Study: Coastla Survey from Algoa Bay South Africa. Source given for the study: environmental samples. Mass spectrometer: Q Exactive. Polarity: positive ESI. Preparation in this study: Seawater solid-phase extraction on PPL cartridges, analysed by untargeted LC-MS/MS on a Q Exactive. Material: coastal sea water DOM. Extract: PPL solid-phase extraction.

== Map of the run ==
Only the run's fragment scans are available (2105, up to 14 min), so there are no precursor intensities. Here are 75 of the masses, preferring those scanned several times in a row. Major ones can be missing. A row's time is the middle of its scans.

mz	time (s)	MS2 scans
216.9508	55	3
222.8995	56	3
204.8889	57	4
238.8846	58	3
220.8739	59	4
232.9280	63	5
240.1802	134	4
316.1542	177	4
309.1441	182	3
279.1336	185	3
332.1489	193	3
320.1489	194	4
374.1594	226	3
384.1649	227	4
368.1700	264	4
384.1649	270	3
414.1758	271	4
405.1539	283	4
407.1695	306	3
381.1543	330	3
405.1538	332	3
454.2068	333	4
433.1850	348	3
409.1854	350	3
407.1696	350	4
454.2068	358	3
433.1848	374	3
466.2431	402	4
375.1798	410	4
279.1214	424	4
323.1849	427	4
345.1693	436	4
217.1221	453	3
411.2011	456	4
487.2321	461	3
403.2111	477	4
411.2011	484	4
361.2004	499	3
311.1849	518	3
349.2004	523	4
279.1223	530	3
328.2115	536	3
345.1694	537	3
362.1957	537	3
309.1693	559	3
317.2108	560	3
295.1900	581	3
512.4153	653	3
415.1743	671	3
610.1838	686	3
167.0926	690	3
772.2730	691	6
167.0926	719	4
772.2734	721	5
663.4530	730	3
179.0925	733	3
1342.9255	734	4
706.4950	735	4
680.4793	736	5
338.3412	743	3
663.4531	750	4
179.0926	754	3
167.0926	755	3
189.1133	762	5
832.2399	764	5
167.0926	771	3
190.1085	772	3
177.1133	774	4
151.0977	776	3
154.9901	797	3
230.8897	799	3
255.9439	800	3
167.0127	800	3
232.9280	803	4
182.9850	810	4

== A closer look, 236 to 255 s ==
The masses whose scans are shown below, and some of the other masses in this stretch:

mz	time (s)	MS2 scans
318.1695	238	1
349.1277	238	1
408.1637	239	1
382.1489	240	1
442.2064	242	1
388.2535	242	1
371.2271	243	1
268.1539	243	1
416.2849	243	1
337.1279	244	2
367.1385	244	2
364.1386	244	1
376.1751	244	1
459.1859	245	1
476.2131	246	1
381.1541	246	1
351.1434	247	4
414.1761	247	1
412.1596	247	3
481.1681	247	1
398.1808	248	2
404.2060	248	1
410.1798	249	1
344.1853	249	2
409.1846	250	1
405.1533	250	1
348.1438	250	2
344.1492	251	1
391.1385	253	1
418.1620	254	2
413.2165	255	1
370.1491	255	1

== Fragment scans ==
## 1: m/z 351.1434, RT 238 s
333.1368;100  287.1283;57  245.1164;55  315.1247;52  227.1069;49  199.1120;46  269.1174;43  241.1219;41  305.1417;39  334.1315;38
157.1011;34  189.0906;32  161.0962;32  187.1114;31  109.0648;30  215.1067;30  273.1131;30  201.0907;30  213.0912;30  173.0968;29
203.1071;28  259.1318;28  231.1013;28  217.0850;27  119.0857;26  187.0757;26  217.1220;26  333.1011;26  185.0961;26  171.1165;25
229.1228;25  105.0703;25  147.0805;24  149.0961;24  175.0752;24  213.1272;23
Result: Precursor loses CH2O2 + H2O to 287.1283, C6H10O5 to 189.0906. Fragments with one fitting formula: 157.1011 C12H13+, 149.0961 C10H13O+, 119.0857 C9H11+, 109.0648 C7H9O+, 105.0703 C8H9+. No formula scored well. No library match.

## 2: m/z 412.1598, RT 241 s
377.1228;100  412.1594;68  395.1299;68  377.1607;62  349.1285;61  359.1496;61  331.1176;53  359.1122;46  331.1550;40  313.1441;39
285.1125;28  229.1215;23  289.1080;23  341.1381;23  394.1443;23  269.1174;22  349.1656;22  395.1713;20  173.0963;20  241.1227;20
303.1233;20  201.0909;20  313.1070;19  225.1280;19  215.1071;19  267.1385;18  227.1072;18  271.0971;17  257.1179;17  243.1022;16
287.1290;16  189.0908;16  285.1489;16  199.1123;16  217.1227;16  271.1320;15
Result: Ion C19H26NO9+, likely [M+NH4]+ of C19H22O9; structure open.
Peaks:
  m/z 173.0963 C12H13O+
  m/z 189.0908 C12H13O2+
  m/z 199.1123 C14H15O+
  m/z 201.0909 C13H13O2+
  m/z 215.1071 C14H15O2+
  m/z 217.1227 C14H17O2+
  m/z 225.1280 C16H17O+
  m/z 227.1072 C15H15O2+
  m/z 241.1227 C16H17O2+
  m/z 243.1022 C15H15O3+
  m/z 257.1179 C16H17O3+
  m/z 267.1385 C18H19O2+
  m/z 269.1174 C17H17O3+
  m/z 271.0971 C16H15O4+
  m/z 285.1125 C17H17O4+
  m/z 285.1489 C18H21O3+
  m/z 287.1290 C17H19O4+
  m/z 289.1080 C16H17O5+
  m/z 303.1233 C17H19O5+
  m/z 313.1070 C18H17O5+
  m/z 331.1176 C18H19O6+
  m/z 349.1285 C18H21O7+ (CH5NO2 lost)
  m/z 359.1122 C19H19O7+ (2 H2O + NH3 lost)
  m/z 377.1228 C19H21O8+ (H2O + NH3 lost)
  m/z 412.1594 precursor

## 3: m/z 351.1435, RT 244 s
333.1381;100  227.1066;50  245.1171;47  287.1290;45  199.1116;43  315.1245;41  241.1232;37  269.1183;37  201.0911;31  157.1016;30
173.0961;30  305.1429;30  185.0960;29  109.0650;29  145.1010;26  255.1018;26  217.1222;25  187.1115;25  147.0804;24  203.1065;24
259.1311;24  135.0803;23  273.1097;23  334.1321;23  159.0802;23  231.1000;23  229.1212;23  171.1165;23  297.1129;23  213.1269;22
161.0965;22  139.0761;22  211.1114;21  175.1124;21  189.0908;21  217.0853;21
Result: Precursor loses 2 H2O to 315.1245, 3 H2O to 297.1129, CH2O2 + H2O to 287.1290, C6H8O6 to 175.1124. Fragments with one fitting formula: 171.1165 C13H15+, 157.1016 C12H13+, 145.1010 C11H13+, 139.0761 C8H11O2+, 109.0650 C7H9O+. No formula scored well. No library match.

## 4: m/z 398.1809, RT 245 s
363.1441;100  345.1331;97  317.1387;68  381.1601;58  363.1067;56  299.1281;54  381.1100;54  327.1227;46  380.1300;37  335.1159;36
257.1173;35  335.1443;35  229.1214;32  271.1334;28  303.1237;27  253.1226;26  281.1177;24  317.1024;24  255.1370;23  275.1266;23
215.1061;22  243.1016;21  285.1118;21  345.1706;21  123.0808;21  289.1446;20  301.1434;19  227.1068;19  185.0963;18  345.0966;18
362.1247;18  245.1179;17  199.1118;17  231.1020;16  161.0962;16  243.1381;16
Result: Ion C19H28NO8+, likely [M+NH4]+ of C19H24O8; structure open.
Peaks:
  m/z 123.0808 C8H11O+
  m/z 161.0962 C11H13O+
  m/z 185.0963 C13H13O+
  m/z 199.1118 C14H15O+
  m/z 215.1061 C14H15O2+
  m/z 231.1020 C14H15O3+
  m/z 243.1381 C16H19O2+
  m/z 245.1179 C15H17O3+
  m/z 253.1226 C17H17O2+
  m/z 257.1173 C16H17O3+
  m/z 271.1334 C17H19O3+
  m/z 281.1177 C18H17O3+
  m/z 285.1118 C17H17O4+
  m/z 289.1446 C17H21O4+
  m/z 299.1281 C18H19O4+
  m/z 301.1434 C18H21O4+
  m/z 303.1237 C17H19O5+
  m/z 317.1024 C17H17O6+
  m/z 317.1387 C18H21O5+
  m/z 327.1227 C19H19O5+
  m/z 345.1331 C19H21O6+ (2 H2O + NH3 lost)
  m/z 363.1441 C19H23O7+ (H2O + NH3 lost)

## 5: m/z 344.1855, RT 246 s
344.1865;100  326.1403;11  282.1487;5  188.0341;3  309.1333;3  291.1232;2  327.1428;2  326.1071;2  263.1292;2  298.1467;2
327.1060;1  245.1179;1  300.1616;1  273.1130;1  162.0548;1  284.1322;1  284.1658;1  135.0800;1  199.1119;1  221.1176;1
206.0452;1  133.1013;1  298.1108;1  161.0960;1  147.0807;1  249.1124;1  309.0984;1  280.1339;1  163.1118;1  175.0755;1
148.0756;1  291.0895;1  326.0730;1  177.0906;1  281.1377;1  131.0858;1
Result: Tentative composition C20H26NO4+. This scan alone may not settle the call.

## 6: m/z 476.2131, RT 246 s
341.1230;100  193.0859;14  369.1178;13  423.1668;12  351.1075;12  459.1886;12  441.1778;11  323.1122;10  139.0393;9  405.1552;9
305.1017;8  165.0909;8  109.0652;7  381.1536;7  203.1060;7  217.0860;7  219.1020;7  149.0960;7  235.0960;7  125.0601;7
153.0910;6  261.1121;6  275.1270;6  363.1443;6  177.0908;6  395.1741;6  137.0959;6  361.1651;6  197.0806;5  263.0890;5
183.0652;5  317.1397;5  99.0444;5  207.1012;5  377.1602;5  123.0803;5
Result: Tentative composition C21H34NO11+.
Peaks:
  m/z 99.0444 C5H7O2+
  m/z 109.0652 C7H9O+
  m/z 123.0803 C8H11O+
  m/z 125.0601 C7H9O2+
  m/z 137.0959 C9H13O+
  m/z 139.0393 C7H7O3+
  m/z 149.0960 C10H13O+
  m/z 153.0910 C9H13O2+
  m/z 165.0909 C10H13O2+
  m/z 177.0908 C11H13O2+
  m/z 183.0652 C9H11O4+
  m/z 193.0859 C11H13O3+
  m/z 197.0806 C10H13O4+
  m/z 203.1060 C13H15O2+
  m/z 207.1012 C12H15O3+
  m/z 217.0860 C13H13O3+
  m/z 219.1020 C13H15O3+
  m/z 235.0960 C13H15O4+
  m/z 261.1121 C15H17O4+
  m/z 317.1397 C18H21O5+
  m/z 341.1230 C16H21O8+
  m/z 361.1651 C20H25O6+
  m/z 363.1443 C19H23O7+
  m/z 377.1602 C20H25O7+
  m/z 405.1552 C21H25O8+
  m/z 423.1668 C21H27O9+ (2 H2O + NH3 lost)
  m/z 441.1778 C21H29O10+ (H2O + NH3 lost)

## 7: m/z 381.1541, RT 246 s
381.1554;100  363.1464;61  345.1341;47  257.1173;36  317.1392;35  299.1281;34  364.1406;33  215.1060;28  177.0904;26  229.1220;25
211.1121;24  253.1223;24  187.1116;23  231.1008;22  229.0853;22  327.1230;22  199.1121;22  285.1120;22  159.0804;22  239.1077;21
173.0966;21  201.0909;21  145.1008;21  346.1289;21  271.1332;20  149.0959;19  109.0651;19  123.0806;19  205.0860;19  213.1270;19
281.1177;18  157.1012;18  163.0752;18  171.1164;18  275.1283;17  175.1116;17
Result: Ion C19H25O8+, likely [M+H]+ of C19H24O8; structure open. This scan alone may not settle the call.
Peaks:
  m/z 109.0651 C7H9O+
  m/z 123.0806 C8H11O+
  m/z 145.1008 C11H13+
  m/z 149.0959 C10H13O+
  m/z 157.1012 C12H13+
  m/z 159.0804 C11H11O+
  m/z 163.0752 C10H11O2+
  m/z 171.1164 C13H15+
  m/z 173.0966 C12H13O+
  m/z 175.1116 C12H15O+
  m/z 177.0904 C11H13O2+
  m/z 187.1116 C13H15O+
  m/z 199.1121 C14H15O+
  m/z 201.0909 C13H13O2+
  m/z 205.0860 C12H13O3+
  m/z 211.1121 C15H15O+
  m/z 213.1270 C15H17O+
  m/z 229.1220 C15H17O2+
  m/z 239.1077 C16H15O2+
  m/z 253.1223 C17H17O2+
  m/z 257.1173 C16H17O3+
  m/z 271.1332 C17H19O3+
  m/z 275.1283 C16H19O4+
  m/z 281.1177 C18H17O3+
  m/z 285.1120 C17H17O4+
  m/z 299.1281 C18H19O4+
  m/z 317.1392 C18H21O5+ (CH2O2 + H2O lost)
  m/z 327.1230 C19H19O5+ (3 H2O lost)
  m/z 345.1341 C19H21O6+ (2 H2O lost)
  m/z 381.1554 precursor

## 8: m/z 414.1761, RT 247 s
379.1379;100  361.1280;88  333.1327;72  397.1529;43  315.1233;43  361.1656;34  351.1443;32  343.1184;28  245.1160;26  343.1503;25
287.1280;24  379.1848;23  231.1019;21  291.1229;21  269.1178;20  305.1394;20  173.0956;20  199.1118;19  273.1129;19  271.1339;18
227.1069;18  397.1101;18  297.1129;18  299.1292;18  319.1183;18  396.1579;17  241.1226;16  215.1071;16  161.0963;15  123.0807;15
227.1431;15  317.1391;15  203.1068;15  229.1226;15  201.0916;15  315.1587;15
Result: Ion C19H28NO9+, likely [M+NH4]+ of C19H24O9; structure open.
Peaks:
  m/z 123.0807 C8H11O+
  m/z 161.0963 C11H13O+
  m/z 173.0956 C12H13O+
  m/z 199.1118 C14H15O+
  m/z 201.0916 C13H13O2+
  m/z 203.1068 C13H15O2+
  m/z 215.1071 C14H15O2+
  m/z 227.1069 C15H15O2+
  m/z 227.1431 C16H19O+
  m/z 229.1226 C15H17O2+
  m/z 231.1019 C14H15O3+
  m/z 241.1226 C16H17O2+
  m/z 269.1178 C17H17O3+
  m/z 271.1339 C17H19O3+
  m/z 273.1129 C16H17O4+
  m/z 287.1280 C17H19O4+
  m/z 291.1229 C16H19O5+
  m/z 297.1129 C18H17O4+
  m/z 299.1292 C18H19O4+
  m/z 305.1394 C17H21O5+
  m/z 315.1233 C18H19O5+
  m/z 317.1391 C18H21O5+
  m/z 319.1183 C17H19O6+
  m/z 343.1184 C19H19O6+
  m/z 351.1443 C18H23O7+ (CH5NO2 lost)
  m/z 361.1280 C19H21O7+ (2 H2O + NH3 lost)

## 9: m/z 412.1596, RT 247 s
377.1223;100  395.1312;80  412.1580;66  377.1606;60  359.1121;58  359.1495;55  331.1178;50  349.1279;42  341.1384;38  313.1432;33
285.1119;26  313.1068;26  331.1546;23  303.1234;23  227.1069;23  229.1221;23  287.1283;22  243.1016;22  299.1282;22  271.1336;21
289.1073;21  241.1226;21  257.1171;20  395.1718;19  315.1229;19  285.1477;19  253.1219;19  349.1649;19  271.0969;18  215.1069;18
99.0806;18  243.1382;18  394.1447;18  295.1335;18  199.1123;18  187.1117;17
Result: Fragments with one fitting formula: 99.0806 C6H11O+. No formula scored well. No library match.

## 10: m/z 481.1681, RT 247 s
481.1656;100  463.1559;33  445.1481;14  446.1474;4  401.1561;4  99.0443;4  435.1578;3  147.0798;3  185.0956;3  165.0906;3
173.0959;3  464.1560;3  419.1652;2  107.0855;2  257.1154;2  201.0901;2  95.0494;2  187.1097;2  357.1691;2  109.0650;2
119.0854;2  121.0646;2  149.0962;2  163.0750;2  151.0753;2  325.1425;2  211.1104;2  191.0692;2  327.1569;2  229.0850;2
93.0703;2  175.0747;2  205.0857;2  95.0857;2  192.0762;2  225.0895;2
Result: Precursor loses 2 H2O to 445.1481. Fragments with one fitting formula: 149.0962 C10H13O+, 121.0646 C8H9O+, 119.0854 C9H11+, 109.0650 C7H9O+, 107.0855 C8H11+, 99.0443 C5H7O2+, 95.0857 C7H11+, 95.0494 C6H7O+, 93.0703 C7H9+. No formula scored well. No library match.

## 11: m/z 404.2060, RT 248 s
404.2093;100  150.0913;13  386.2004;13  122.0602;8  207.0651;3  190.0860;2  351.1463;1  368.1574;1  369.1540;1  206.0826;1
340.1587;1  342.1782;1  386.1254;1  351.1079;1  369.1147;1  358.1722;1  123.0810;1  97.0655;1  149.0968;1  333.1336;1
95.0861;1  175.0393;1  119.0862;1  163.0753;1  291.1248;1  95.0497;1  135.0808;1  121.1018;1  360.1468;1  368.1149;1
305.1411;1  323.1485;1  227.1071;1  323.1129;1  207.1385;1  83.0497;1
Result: Ion C22H30NO6+, likely [M+H]+ of C22H29NO6; structure open.
Ranked candidates for C22H29NO6 [M+H]+:
  Hydroxystemofoline, CCC(O)CC12C3CC4C5C(C)C(=C6OC(=O)C(C)=C6OC)OC5(O3)C1CCN42, p=10%
  something else, p=90%
Peaks:
  m/z 83.0497 C5H7O+
  m/z 95.0497 C6H7O+
  m/z 95.0861 C7H11+
  m/z 97.0655 C6H9O+
  m/z 119.0862 C9H11+
  m/z 121.1018 C9H13+
  m/z 122.0602 C7H8NO+
  m/z 123.0810 C8H11O+
  m/z 149.0968 C10H13O+
  m/z 150.0913 C9H12NO+
  m/z 163.0753 C10H11O2+
  m/z 175.0393 C10H7O3+
  m/z 190.0860 C11H12NO2+
  m/z 207.0651 C11H11O4+
  m/z 207.1385 C13H19O2+
  m/z 227.1071 C15H15O2+
  m/z 323.1485 C17H23O6+ (C5H7N lost)
  m/z 333.1336 C18H21O6+ (C4H9N lost)
  m/z 404.2093 precursor

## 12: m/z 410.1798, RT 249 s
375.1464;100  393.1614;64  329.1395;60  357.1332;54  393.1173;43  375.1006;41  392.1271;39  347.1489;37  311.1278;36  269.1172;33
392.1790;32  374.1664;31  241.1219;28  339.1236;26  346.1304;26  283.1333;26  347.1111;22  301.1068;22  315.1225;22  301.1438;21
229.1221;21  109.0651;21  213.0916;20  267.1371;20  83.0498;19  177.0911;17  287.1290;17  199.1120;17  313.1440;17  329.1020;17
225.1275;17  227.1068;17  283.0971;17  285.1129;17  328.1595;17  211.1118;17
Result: Ion C20H28NO8+, likely [M+NH4]+ of C20H24O8; structure open. This scan alone may not settle the call.
Peaks:
  m/z 83.0498 C5H7O+
  m/z 109.0651 C7H9O+
  m/z 177.0911 C11H13O2+
  m/z 199.1120 C14H15O+
  m/z 211.1118 C15H15O+
  m/z 213.0916 C14H13O2+
  m/z 225.1275 C16H17O+
  m/z 227.1068 C15H15O2+
  m/z 229.1221 C15H17O2+
  m/z 241.1219 C16H17O2+
  m/z 269.1172 C17H17O3+
  m/z 283.0971 C17H15O4+
  m/z 283.1333 C18H19O3+
  m/z 285.1129 C17H17O4+
  m/z 287.1290 C17H19O4+
  m/z 301.1068 C17H17O5+
  m/z 301.1438 C18H21O4+
  m/z 311.1278 C19H19O4+
  m/z 313.1440 C19H21O4+
  m/z 315.1225 C18H19O5+
  m/z 329.1020 C18H17O6+
  m/z 329.1395 C19H21O5+
  m/z 339.1236 C20H19O5+
  m/z 347.1489 C19H23O6+ (CH5NO2 lost)
  m/z 357.1332 C20H21O6+ (2 H2O + NH3 lost)

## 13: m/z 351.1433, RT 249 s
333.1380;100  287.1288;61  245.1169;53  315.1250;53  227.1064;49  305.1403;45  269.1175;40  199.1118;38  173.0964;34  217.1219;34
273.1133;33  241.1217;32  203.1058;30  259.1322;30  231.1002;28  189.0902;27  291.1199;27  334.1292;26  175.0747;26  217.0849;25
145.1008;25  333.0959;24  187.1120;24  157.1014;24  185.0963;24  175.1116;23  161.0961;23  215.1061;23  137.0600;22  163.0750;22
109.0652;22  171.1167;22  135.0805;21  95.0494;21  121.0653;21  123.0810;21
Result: Precursor loses CH2O2 + H2O to 287.1288, C6H10O5 to 189.0902, C6H8O6 to 175.1116. Fragments with one fitting formula: 171.1167 C13H15+, 157.1014 C12H13+, 137.0600 C8H9O2+, 123.0810 C8H11O+, 121.0653 C8H9O+, 109.0652 C7H9O+, 95.0494 C6H7O+. No formula scored well. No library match.

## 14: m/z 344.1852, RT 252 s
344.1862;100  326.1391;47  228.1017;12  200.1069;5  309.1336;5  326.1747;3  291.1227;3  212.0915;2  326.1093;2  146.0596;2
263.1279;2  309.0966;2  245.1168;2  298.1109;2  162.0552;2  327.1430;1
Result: Tentative composition C20H26NO4+. This scan alone may not settle the call.

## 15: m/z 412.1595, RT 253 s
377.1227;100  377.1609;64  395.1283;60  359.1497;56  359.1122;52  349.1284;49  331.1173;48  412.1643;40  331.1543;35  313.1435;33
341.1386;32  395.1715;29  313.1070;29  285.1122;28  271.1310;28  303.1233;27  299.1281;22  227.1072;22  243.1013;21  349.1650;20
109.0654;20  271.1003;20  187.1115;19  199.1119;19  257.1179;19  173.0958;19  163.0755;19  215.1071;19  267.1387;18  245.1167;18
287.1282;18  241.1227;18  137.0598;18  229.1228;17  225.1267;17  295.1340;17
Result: Ion C19H26NO9+, likely [M+NH4]+ of C19H22O9; structure open.
Peaks:
  m/z 109.0654 C7H9O+
  m/z 137.0598 C8H9O2+
  m/z 163.0755 C10H11O2+
  m/z 173.0958 C12H13O+
  m/z 187.1115 C13H15O+
  m/z 199.1119 C14H15O+
  m/z 215.1071 C14H15O2+
  m/z 227.1072 C15H15O2+
  m/z 229.1228 C15H17O2+
  m/z 241.1227 C16H17O2+
  m/z 243.1013 C15H15O3+
  m/z 245.1167 C15H17O3+
  m/z 257.1179 C16H17O3+
  m/z 267.1387 C18H19O2+
  m/z 285.1122 C17H17O4+
  m/z 287.1282 C17H19O4+
  m/z 299.1281 C18H19O4+
  m/z 303.1233 C17H19O5+
  m/z 313.1070 C18H17O5+
  m/z 331.1173 C18H19O6+
  m/z 349.1284 C18H21O7+ (CH5NO2 lost)
  m/z 359.1122 C19H19O7+ (2 H2O + NH3 lost)
  m/z 377.1227 C19H21O8+ (H2O + NH3 lost)
  m/z 412.1643 precursor

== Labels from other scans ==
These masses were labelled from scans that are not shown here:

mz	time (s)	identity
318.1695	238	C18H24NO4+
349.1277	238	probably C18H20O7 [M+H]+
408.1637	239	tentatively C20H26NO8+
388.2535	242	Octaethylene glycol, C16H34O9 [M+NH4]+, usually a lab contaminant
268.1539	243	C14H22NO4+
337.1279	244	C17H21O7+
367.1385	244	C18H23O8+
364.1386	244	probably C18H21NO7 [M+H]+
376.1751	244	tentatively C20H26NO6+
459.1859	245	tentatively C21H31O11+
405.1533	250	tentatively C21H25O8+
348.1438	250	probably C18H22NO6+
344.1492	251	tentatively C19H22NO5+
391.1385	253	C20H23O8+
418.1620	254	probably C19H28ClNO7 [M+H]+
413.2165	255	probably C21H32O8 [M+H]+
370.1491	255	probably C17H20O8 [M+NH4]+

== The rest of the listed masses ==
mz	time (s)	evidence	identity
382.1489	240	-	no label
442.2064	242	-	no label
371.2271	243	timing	probably [M+H]+ of the molecule that gives 388.2535 (Octaethylene glycol), usually a lab contaminant
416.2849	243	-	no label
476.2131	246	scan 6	tentatively C21H34NO11+
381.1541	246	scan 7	probably C19H24O8 [M+H]+
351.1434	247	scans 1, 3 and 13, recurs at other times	no label (perhaps background, or a peak's tail)
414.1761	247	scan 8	probably C19H24O9 [M+NH4]+
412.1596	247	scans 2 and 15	probably C19H22O9 [M+NH4]+
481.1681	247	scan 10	no label
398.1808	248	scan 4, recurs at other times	probably C19H24O8 [M+NH4]+ (perhaps background, or a peak's tail)
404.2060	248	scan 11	probably C22H29NO6 [M+H]+
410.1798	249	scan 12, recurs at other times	probably C20H24O8 [M+NH4]+ (perhaps background, or a peak's tail)
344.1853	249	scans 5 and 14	tentatively C20H26NO4+
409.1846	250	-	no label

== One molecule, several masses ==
- At 242 s, 2 masses probably come from one molecule, Octaethylene glycol (C16H34O9), usually a lab contaminant: 388.2535 [M+NH4]+ and 371.2271 [M+H]+.